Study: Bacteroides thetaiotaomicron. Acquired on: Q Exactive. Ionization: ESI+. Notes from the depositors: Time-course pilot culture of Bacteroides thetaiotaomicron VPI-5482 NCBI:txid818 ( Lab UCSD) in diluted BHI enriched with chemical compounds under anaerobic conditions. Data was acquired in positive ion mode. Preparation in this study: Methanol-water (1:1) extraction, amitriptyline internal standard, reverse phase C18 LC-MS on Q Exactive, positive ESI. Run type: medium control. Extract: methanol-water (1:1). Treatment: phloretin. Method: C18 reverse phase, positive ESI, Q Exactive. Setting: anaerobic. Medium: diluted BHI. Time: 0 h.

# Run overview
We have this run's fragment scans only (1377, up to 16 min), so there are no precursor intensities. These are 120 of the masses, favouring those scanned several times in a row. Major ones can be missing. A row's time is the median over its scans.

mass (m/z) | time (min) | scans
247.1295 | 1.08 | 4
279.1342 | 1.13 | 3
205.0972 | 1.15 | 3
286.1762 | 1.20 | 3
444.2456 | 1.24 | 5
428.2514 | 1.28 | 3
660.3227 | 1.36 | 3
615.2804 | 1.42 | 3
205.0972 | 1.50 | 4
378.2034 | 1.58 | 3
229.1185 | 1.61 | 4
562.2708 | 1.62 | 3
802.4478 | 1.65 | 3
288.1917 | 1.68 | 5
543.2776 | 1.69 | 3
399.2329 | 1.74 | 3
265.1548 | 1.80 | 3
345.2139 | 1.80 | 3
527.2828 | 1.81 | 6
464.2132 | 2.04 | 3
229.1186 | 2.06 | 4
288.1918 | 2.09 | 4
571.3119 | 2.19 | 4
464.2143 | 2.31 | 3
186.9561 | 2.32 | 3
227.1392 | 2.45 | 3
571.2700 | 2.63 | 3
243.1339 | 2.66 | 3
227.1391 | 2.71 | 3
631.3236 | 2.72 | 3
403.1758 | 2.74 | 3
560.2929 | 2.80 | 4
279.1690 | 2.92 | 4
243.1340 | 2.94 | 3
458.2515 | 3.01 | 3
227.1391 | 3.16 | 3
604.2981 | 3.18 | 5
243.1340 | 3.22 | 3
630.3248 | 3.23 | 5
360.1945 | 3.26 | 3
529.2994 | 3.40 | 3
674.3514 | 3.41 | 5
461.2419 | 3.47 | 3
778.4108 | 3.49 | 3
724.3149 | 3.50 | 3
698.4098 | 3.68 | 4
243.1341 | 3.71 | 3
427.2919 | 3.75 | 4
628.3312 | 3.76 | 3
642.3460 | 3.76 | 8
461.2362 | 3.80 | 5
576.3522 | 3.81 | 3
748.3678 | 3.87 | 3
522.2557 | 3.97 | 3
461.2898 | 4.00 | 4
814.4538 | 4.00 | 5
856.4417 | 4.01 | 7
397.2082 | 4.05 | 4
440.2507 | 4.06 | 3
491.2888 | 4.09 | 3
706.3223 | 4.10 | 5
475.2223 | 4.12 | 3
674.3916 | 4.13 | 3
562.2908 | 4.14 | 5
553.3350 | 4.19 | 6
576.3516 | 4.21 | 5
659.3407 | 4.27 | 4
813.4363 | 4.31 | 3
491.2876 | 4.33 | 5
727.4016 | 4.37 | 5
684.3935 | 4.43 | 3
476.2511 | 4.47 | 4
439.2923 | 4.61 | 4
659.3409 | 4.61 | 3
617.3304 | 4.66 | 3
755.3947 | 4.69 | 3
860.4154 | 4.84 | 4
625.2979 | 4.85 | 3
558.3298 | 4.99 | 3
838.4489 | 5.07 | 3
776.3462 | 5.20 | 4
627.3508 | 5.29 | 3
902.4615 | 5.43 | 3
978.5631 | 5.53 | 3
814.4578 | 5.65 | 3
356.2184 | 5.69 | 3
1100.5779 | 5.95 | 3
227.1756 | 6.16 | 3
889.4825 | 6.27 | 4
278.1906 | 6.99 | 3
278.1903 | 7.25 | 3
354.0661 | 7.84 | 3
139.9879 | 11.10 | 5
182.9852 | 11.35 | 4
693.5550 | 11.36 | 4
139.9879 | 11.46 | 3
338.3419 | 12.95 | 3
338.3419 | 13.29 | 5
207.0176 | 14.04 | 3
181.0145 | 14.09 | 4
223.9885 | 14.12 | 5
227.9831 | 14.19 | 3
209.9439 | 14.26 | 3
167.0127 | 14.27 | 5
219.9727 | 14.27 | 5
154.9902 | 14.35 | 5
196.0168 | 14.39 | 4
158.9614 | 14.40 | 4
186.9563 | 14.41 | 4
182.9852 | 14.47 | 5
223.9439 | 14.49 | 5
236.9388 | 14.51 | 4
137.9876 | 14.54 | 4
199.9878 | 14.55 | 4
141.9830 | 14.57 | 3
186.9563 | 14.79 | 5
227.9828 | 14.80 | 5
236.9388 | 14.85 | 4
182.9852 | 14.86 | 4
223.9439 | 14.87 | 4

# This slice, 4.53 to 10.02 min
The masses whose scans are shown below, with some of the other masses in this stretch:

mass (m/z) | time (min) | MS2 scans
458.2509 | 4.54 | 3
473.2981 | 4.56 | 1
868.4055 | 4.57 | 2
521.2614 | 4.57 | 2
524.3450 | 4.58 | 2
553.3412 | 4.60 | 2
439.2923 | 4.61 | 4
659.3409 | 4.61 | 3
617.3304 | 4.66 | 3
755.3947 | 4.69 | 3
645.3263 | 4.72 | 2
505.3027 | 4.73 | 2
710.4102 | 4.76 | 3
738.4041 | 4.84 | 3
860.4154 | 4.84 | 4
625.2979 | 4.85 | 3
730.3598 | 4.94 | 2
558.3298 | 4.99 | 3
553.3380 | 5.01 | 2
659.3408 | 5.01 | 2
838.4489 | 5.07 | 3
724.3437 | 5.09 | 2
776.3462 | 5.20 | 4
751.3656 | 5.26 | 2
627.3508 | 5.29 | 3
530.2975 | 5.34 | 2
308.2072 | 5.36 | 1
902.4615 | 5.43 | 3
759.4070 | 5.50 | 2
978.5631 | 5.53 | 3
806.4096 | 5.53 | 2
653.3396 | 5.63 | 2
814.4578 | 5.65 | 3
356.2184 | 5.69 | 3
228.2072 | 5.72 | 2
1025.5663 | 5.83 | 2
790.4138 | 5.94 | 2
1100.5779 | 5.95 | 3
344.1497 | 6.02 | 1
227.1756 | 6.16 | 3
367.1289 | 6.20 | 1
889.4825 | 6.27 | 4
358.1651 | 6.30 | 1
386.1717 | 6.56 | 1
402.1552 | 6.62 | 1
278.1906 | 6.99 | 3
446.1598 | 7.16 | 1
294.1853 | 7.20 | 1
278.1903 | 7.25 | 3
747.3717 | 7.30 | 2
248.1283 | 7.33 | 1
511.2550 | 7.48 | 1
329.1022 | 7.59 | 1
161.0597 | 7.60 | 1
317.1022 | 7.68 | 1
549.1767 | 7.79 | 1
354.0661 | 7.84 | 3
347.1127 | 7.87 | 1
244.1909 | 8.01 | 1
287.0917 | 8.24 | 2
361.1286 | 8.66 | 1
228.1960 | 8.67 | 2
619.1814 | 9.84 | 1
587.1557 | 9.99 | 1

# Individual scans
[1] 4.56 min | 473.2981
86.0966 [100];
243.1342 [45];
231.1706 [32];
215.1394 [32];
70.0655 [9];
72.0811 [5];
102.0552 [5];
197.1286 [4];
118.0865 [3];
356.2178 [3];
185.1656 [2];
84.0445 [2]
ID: Likely formula C22H40N4O7 ([M+H]+, ion C22H41N4O7+). Estimated probability 0.98.
Annotated peaks:
- 70.0655 C4H8N+
- 72.0811 C4H10N+
- 86.0966 C5H12N+
- 102.0552 C4H8NO2+
- 215.1394 C10H19N2O3+
- 231.1706 C11H23N2O3+
- 243.1342 C11H19N2O4+

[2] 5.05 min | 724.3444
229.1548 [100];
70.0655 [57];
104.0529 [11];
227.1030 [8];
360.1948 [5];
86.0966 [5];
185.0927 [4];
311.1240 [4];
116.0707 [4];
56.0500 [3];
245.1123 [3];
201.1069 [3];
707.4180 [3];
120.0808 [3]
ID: Ion C40H47FN7O3S+; neutral C40H46FN7O3S, RDBE 21; structure open.
Annotated peaks:
- 70.0655 C4H8N+
- 86.0966 C5H12N+
- 104.0529 C4H10NS+
- 185.0927 C8H13N2O3+
- 227.1030 C11H11N6+
- 229.1548 C11H21N2O3+

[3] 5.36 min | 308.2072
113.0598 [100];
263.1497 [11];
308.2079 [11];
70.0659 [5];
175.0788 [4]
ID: Ion formula C14H30NO6+; adduct and structure open. Estimated probability 0.97.
Candidates for C14H26O6 [M+NH4]+, with the chance of each:
- C=C(C)C(=O)OCCOCCOCCOCCOCC: 0.13
- something else: 0.87
Annotated peaks:
- 70.0659 C4H8N+
- 113.0598 C6H9O2+
- 263.1497 C12H23O6+ loss of C2H7N
- 308.2079 C14H30NO6+ (precursor)

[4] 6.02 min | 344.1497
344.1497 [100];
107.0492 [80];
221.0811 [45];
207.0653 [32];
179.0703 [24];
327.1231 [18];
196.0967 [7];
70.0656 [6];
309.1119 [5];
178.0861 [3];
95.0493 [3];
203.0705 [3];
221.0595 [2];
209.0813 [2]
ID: Ion formula C19H22NO5+; adduct and structure open. Estimated probability 0.99.
Annotated peaks:
- 70.0656 C4H8N+
- 107.0492 C7H7O+
- 179.0703 C10H11O3+ loss of C9H11NO2
- 196.0967 C10H14NO3+ loss of C9H8O2
- 207.0653 C11H11O4+ loss of C8H11NO
- 221.0811 C12H13O4+ loss of C7H9NO
- 309.1119 C19H17O4+ loss of H2O + NH3
- 327.1231 C19H19O5+ loss of NH3
- 344.1497 C19H22NO5+ (precursor)

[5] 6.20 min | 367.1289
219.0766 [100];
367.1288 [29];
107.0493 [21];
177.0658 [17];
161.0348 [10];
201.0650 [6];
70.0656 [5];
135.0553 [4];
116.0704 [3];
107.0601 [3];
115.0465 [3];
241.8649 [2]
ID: Candidate ion formulas, none certain: C20H19N2O5+ 0.84. If right, neutral C20H18N2O5, [M+H]+. If C20H19N2O5+: assigned product ions: 219.0766 C11H11N2O3+, 201.0650 C11H9N2O2+, 177.0658 C9H9N2O2+, 161.0348 C8H5N2O2+, 135.0553 C7H7N2O+, 107.0493 C7H7O+, 70.0656 C4H8N+. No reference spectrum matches.

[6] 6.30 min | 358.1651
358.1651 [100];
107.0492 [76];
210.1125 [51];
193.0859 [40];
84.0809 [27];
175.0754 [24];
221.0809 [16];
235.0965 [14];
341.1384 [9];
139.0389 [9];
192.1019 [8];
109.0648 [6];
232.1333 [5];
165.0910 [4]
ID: Ion formula C20H24NO5+; adduct and structure open. Estimated probability 1.00. Likely class: Linear 1,3-diarylpropanoids.
Annotated peaks:
- 84.0809 C5H10N+
- 107.0492 C7H7O+
- 109.0648 C7H9O+
- 139.0389 C7H7O3+
- 165.0910 C10H13O2+ loss of C10H11NO3
- 175.0754 C11H11O2+ loss of C9H13NO3
- 192.1019 C11H14NO2+ loss of C9H10O3
- 193.0859 C11H13O3+ loss of C9H11NO2
- 210.1125 C11H16NO3+ loss of C9H8O2
- 221.0809 C12H13O4+ loss of C8H11NO
- 232.1333 C14H18NO2+ loss of C6H6O3
- 235.0965 C13H15O4+ loss of C7H9NO
- 341.1384 C20H21O5+ loss of NH3
- 358.1651 C20H24NO5+ (precursor)

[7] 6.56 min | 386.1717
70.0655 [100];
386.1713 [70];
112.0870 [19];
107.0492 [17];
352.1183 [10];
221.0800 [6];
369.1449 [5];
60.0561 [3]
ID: C20H24N3O5+ fits the precursor's mass; [M+H]+ of C20H23N3O5. Structure not assigned.
Annotated peaks:
- 70.0655 C4H8N+
- 107.0492 C7H7O+
- 112.0870 C5H10N3+
- 221.0800 C12H13O4+ loss of C8H11N3O
- 369.1449 C20H21N2O5+ loss of NH3
- 386.1713 C20H24N3O5+ (precursor)

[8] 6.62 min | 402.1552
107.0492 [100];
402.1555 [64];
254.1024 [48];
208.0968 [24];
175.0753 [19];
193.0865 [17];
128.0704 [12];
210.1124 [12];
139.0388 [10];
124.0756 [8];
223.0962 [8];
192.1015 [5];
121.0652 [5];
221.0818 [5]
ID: Ion formula C21H24NO7+; adduct and structure open. Estimated probability 0.98.
Annotated peaks:
- 107.0492 C7H7O+
- 121.0652 C8H9O+
- 124.0756 C7H10NO+
- 128.0704 C6H10NO2+
- 139.0388 C7H7O3+
- 175.0753 C11H11O2+
- 192.1015 C11H14NO2+
- 193.0865 C11H13O3+
- 208.0968 C11H14NO3+ loss of C10H10O4
- 210.1124 C11H16NO3+ loss of C10H8O4
- 221.0818 C12H13O4+ loss of C9H11NO3
- 223.0962 C12H15O4+ loss of C9H9NO3
- 254.1024 C12H16NO5+ loss of C9H8O2
- 402.1555 C21H24NO7+ (precursor)

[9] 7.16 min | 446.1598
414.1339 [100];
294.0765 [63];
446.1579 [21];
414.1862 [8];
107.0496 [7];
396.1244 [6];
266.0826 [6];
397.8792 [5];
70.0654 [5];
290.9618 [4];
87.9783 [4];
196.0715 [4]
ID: Tentative composition C26H24NO6+. Estimated probability 0.51.
Annotated peaks:
- 70.0654 C4H8N+
- 107.0496 C7H7O+
- 294.0765 C17H12NO4+ loss of C9H12O2
- 396.1244 C25H18NO4+
- 414.1339 C25H20NO5+ loss of CH4O
- 446.1579 C26H24NO6+ (precursor)

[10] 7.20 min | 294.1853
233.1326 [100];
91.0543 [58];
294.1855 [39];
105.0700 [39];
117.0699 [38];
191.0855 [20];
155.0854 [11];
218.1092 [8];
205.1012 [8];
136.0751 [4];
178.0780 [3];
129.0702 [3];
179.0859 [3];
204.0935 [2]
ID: Ion formula C20H24NO+; adduct and structure open. Estimated probability 1.00. Likely class: Dibenzocycloheptenes.
Annotated peaks:
- 91.0543 C7H7+
- 105.0700 C8H9+ loss of C12H15NO
- 117.0699 C9H9+ loss of C11H15NO
- 155.0854 C12H11+ loss of C8H13NO
- 191.0855 C15H11+ loss of C5H13NO
- 205.1012 C16H13+ loss of C4H11NO
- 233.1326 C18H17+ loss of C2H7NO
- 294.1855 C20H24NO+ (precursor)

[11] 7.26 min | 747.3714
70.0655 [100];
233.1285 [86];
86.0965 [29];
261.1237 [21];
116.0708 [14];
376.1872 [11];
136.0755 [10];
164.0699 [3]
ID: Ion formula C39H51N6O9+; adduct and structure open. Estimated probability 0.98. Likely class: Polypeptides.
Annotated peaks:
- 70.0655 C4H8N+
- 86.0965 C5H12N+
- 116.0708 C5H10NO2+
- 136.0755 C8H10NO+
- 233.1285 C13H17N2O2+
- 261.1237 C14H17N2O3+
- 376.1872 C19H26N3O5+

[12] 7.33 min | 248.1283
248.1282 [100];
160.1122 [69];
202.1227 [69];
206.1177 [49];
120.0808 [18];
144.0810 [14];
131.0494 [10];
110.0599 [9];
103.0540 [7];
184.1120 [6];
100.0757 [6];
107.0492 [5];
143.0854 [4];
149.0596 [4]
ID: Likely formula C14H17NO3 ([M+H]+, ion C14H18NO3+). Estimated probability 0.99.
Candidates for C14H17NO3 [M+H]+, with the chance of each:
- 2-(4-oxopent-2-en-2-ylamino)-3-phenylpropanoic acid, CC(=O)C=C(C)NC(Cc1ccccc1)C(=O)O: 0.44
- something else: 0.56
Annotated peaks:
- 100.0757 C5H10NO+ loss of C9H8O2
- 103.0540 C8H7+ loss of C6H11NO3
- 107.0492 C7H7O+ loss of C7H11NO2
- 110.0599 C6H8NO+ loss of C8H10O2
- 120.0808 C8H10N+ loss of C6H8O3
- 131.0494 C9H7O+ loss of C5H11NO2
- 143.0854 C11H11+ loss of C3H7NO3
- 144.0810 C10H10N+ loss of C4H8O3
- 149.0596 C9H9O2+ loss of C5H9NO
- 160.1122 C11H14N+ loss of C3H4O3
- 184.1120 C13H14N+ loss of CH2O2 + H2O
- 202.1227 C13H16NO+ loss of CH2O2
- 206.1177 C12H16NO2+ loss of C2H2O
- 248.1282 C14H18NO3+ (precursor)

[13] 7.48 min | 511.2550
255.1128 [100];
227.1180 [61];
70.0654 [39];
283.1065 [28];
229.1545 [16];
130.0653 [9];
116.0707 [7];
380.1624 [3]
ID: Likely formula C27H34N4O6 ([M+H]+, ion C27H35N4O6+). Estimated probability 0.95.
Annotated peaks:
- 70.0654 C4H8N+
- 116.0707 C5H10NO2+
- 130.0653 C9H8N+
- 227.1180 C14H15N2O+
- 229.1545 C11H21N2O3+
- 255.1128 C15H15N2O2+
- 283.1065 C13H17NO6+•

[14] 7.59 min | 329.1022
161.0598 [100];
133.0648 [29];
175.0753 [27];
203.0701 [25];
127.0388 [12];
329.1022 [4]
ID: Ion formula C18H17O6+; adduct and structure open. Estimated probability 0.99.
Annotated peaks:
- 127.0388 C6H7O3+
- 133.0648 C9H9O+ loss of C9H8O5
- 161.0598 C10H9O2+ loss of C8H8O4
- 175.0753 C11H11O2+ loss of C7H6O4
- 203.0701 C12H11O3+ loss of C6H6O3
- 329.1022 C18H17O6+ (precursor)

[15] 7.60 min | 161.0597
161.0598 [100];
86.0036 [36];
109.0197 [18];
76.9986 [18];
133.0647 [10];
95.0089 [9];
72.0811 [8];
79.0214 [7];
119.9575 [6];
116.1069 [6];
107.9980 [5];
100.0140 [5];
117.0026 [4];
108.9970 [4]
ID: Tentative composition C10H9O2+. This spectrum alone may not be enough to confirm it.

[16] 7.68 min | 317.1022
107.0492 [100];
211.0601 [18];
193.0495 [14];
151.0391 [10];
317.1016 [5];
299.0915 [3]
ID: Likely formula C17H16O6 ([M+H]+, ion C17H17O6+). Estimated probability 0.93.
Annotated peaks:
- 107.0492 C7H7O+
- 151.0391 C8H7O3+ loss of C9H10O3
- 193.0495 C10H9O4+ loss of C7H8O2
- 211.0601 C10H11O5+ loss of C7H6O
- 317.1016 C17H17O6+ (precursor)

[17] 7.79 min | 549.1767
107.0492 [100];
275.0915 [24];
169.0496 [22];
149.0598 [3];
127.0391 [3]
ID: Ion formula C30H29O10+; adduct and structure open. Estimated probability 0.99.
Annotated peaks:
- 107.0492 C7H7O+
- 169.0496 C8H9O4+
- 275.0915 C15H15O5+

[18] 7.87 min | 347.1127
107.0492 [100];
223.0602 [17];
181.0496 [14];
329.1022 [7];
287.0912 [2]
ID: Likely formula C18H18O7 ([M+H]+, ion C18H19O7+). Estimated probability 0.99.
Annotated peaks:
- 107.0492 C7H7O+
- 181.0496 C9H9O4+ loss of C9H10O3
- 223.0602 C11H11O5+ loss of C7H8O2
- 329.1022 C18H17O6+ loss of H2O

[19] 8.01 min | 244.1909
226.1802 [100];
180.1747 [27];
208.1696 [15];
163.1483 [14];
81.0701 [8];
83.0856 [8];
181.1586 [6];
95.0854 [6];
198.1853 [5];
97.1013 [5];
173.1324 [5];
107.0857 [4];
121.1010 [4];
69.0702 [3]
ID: Likely formula C13H25NO3 ([M+H]+, ion C13H26NO3+). Estimated probability 0.99. Likely class: Fatty Acyls.
Candidates for C13H25NO3 [M+H]+, with the chance of each:
- 13-amino-13-oxotridecanoic acid, NC(=O)CCCCCCCCCCCC(=O)O (in silico): 0.21
- something else: 0.79
Annotated peaks:
- 81.0701 C6H9+ loss of C7H17NO3
- 83.0856 C6H11+ loss of C7H15NO3
- 95.0854 C7H11+ loss of C6H15NO3
- 97.1013 C7H13+ loss of C6H13NO3
- 107.0857 C8H11+
- 121.1010 C9H13+
- 163.1483 C12H19+
- 173.1324 C13H17+
- 180.1747 C12H22N+ loss of CH2O2 + H2O
- 181.1586 C12H21O+ loss of CH5NO2
- 198.1853 C12H24NO+ loss of CH2O2
- 208.1696 C13H22NO+ loss of 2 H2O
- 226.1802 C13H24NO2+ loss of H2O

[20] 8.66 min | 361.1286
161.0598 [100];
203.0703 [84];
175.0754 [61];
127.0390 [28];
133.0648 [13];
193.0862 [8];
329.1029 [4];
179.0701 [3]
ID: Likely formula C19H20O7 ([M+H]+, ion C19H21O7+). Estimated probability 0.79.
Annotated peaks:
- 127.0390 C6H7O3+
- 133.0648 C9H9O+
- 161.0598 C10H9O2+
- 175.0754 C11H11O2+ loss of C8H10O5
- 193.0862 C11H13O3+ loss of C8H8O4
- 203.0703 C12H11O3+ loss of C7H10O4
- 329.1029 C18H17O6+ loss of CH4O

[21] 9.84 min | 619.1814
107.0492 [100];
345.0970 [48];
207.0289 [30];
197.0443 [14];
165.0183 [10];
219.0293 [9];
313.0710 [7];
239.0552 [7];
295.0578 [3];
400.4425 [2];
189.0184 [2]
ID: Likely formula C33H30O12 ([M+H]+, ion C33H31O12+). Estimated probability 0.89.
Annotated peaks:
- 107.0492 C7H7O+
- 165.0183 C8H5O4+
- 197.0443 C9H9O5+
- 207.0289 C10H7O5+
- 219.0293 C11H7O5+
- 239.0552 C11H11O6+
- 313.0710 C17H13O6+
- 345.0970 C18H17O7+

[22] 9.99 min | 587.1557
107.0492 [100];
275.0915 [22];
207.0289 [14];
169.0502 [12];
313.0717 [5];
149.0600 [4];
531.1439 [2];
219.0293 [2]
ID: Tentative composition C32H27O11+. Estimated probability 0.79.
Annotated peaks:
- 107.0492 C7H7O+
- 169.0502 C8H9O4+
- 207.0289 C10H7O5+
- 275.0915 C15H15O5+
- 313.0717 C17H13O6+

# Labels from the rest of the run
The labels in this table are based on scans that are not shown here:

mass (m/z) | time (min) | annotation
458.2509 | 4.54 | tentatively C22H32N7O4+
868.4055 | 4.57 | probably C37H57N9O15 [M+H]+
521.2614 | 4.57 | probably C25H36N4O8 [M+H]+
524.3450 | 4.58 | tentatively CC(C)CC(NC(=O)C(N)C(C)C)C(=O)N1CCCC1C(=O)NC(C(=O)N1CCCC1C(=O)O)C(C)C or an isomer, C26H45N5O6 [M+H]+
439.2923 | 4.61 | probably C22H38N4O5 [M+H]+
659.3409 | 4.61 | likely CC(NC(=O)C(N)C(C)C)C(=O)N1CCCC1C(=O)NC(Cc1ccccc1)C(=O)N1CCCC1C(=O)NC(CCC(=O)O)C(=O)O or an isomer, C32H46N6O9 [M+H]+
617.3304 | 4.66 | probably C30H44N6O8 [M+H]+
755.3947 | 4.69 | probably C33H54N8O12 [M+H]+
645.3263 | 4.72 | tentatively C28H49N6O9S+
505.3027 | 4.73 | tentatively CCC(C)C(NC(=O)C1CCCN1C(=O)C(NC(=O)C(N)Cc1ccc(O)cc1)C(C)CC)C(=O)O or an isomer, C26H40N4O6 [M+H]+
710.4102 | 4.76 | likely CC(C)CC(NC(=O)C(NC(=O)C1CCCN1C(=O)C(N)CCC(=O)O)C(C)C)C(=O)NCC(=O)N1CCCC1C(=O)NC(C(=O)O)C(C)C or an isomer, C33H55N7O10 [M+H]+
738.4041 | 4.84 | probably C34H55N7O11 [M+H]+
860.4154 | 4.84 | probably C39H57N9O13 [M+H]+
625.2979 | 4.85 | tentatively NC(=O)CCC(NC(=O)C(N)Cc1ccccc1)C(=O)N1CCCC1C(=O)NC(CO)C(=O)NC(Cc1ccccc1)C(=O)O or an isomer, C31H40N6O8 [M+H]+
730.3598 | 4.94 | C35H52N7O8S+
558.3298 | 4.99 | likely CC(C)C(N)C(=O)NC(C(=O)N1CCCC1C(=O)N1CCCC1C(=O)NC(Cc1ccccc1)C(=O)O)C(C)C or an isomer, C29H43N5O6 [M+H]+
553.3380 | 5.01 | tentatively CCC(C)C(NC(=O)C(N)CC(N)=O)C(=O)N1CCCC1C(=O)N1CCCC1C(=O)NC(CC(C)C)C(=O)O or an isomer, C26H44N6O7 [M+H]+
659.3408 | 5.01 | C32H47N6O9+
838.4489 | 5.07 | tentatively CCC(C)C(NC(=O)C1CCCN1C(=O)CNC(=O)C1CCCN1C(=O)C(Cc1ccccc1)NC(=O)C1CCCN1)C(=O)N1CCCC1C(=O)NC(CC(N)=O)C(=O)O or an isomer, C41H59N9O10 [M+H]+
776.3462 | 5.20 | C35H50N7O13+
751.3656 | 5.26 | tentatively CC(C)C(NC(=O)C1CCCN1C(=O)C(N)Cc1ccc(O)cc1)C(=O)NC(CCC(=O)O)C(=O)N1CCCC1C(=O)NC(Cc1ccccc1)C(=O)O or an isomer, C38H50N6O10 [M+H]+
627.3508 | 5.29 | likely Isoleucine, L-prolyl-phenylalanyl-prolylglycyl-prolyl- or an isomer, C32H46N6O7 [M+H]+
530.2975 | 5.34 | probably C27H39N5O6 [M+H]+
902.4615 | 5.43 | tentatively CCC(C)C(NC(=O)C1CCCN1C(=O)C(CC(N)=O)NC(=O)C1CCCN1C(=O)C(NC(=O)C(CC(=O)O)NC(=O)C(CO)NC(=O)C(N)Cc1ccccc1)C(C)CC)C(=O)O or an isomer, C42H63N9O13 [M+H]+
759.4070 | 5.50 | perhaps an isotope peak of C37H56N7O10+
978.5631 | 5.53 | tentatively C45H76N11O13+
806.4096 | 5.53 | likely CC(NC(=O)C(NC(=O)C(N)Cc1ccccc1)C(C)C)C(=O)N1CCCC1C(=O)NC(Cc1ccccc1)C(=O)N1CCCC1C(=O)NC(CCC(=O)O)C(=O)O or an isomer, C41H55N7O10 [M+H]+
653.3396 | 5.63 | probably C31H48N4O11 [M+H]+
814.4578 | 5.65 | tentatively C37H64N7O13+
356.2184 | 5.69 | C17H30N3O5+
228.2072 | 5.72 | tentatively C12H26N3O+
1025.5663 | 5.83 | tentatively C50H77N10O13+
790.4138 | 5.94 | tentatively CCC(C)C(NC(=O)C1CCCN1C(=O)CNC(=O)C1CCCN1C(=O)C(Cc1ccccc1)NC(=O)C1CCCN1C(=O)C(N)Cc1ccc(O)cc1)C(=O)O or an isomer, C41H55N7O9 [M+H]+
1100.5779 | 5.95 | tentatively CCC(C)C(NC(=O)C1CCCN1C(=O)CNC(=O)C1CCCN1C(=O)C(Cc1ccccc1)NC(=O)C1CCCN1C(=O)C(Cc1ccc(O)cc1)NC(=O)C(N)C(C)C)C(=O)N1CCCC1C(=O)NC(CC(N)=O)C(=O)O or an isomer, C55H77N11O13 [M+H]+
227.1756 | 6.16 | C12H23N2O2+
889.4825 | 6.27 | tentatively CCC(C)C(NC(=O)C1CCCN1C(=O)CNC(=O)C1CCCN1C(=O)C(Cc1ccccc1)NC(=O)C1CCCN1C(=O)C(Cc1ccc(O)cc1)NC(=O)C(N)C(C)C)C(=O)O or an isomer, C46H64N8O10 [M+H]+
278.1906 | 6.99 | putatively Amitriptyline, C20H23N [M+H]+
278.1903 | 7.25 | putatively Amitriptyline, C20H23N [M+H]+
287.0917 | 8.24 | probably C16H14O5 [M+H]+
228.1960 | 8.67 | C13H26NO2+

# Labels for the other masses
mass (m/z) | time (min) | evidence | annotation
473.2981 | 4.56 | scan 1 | probably C22H40N4O7 [M+H]+
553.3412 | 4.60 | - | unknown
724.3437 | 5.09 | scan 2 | C40H47FN7O3S+
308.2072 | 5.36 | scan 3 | C14H30NO6+
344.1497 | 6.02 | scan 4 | C19H22NO5+
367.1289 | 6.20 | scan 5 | unknown
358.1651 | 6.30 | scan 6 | C20H24NO5+
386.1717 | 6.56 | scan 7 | probably C20H23N3O5 [M+H]+
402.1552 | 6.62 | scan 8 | C21H24NO7+
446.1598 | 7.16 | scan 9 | tentatively C26H24NO6+
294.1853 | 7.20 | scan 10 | C20H24NO+
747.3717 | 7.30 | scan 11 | C39H51N6O9+
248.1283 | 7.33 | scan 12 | probably C14H17NO3 [M+H]+
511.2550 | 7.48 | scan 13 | probably C27H34N4O6 [M+H]+
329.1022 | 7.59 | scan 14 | C18H17O6+
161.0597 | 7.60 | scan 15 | tentatively C10H9O2+
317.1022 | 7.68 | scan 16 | probably C17H16O6 [M+H]+
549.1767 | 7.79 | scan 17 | C30H29O10+
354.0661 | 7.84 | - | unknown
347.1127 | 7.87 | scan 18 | probably C18H18O7 [M+H]+
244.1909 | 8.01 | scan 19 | probably C13H25NO3 [M+H]+
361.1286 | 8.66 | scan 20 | probably C19H20O7 [M+H]+
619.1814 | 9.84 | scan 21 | probably C33H30O12 [M+H]+
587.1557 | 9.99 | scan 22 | tentatively C32H27O11+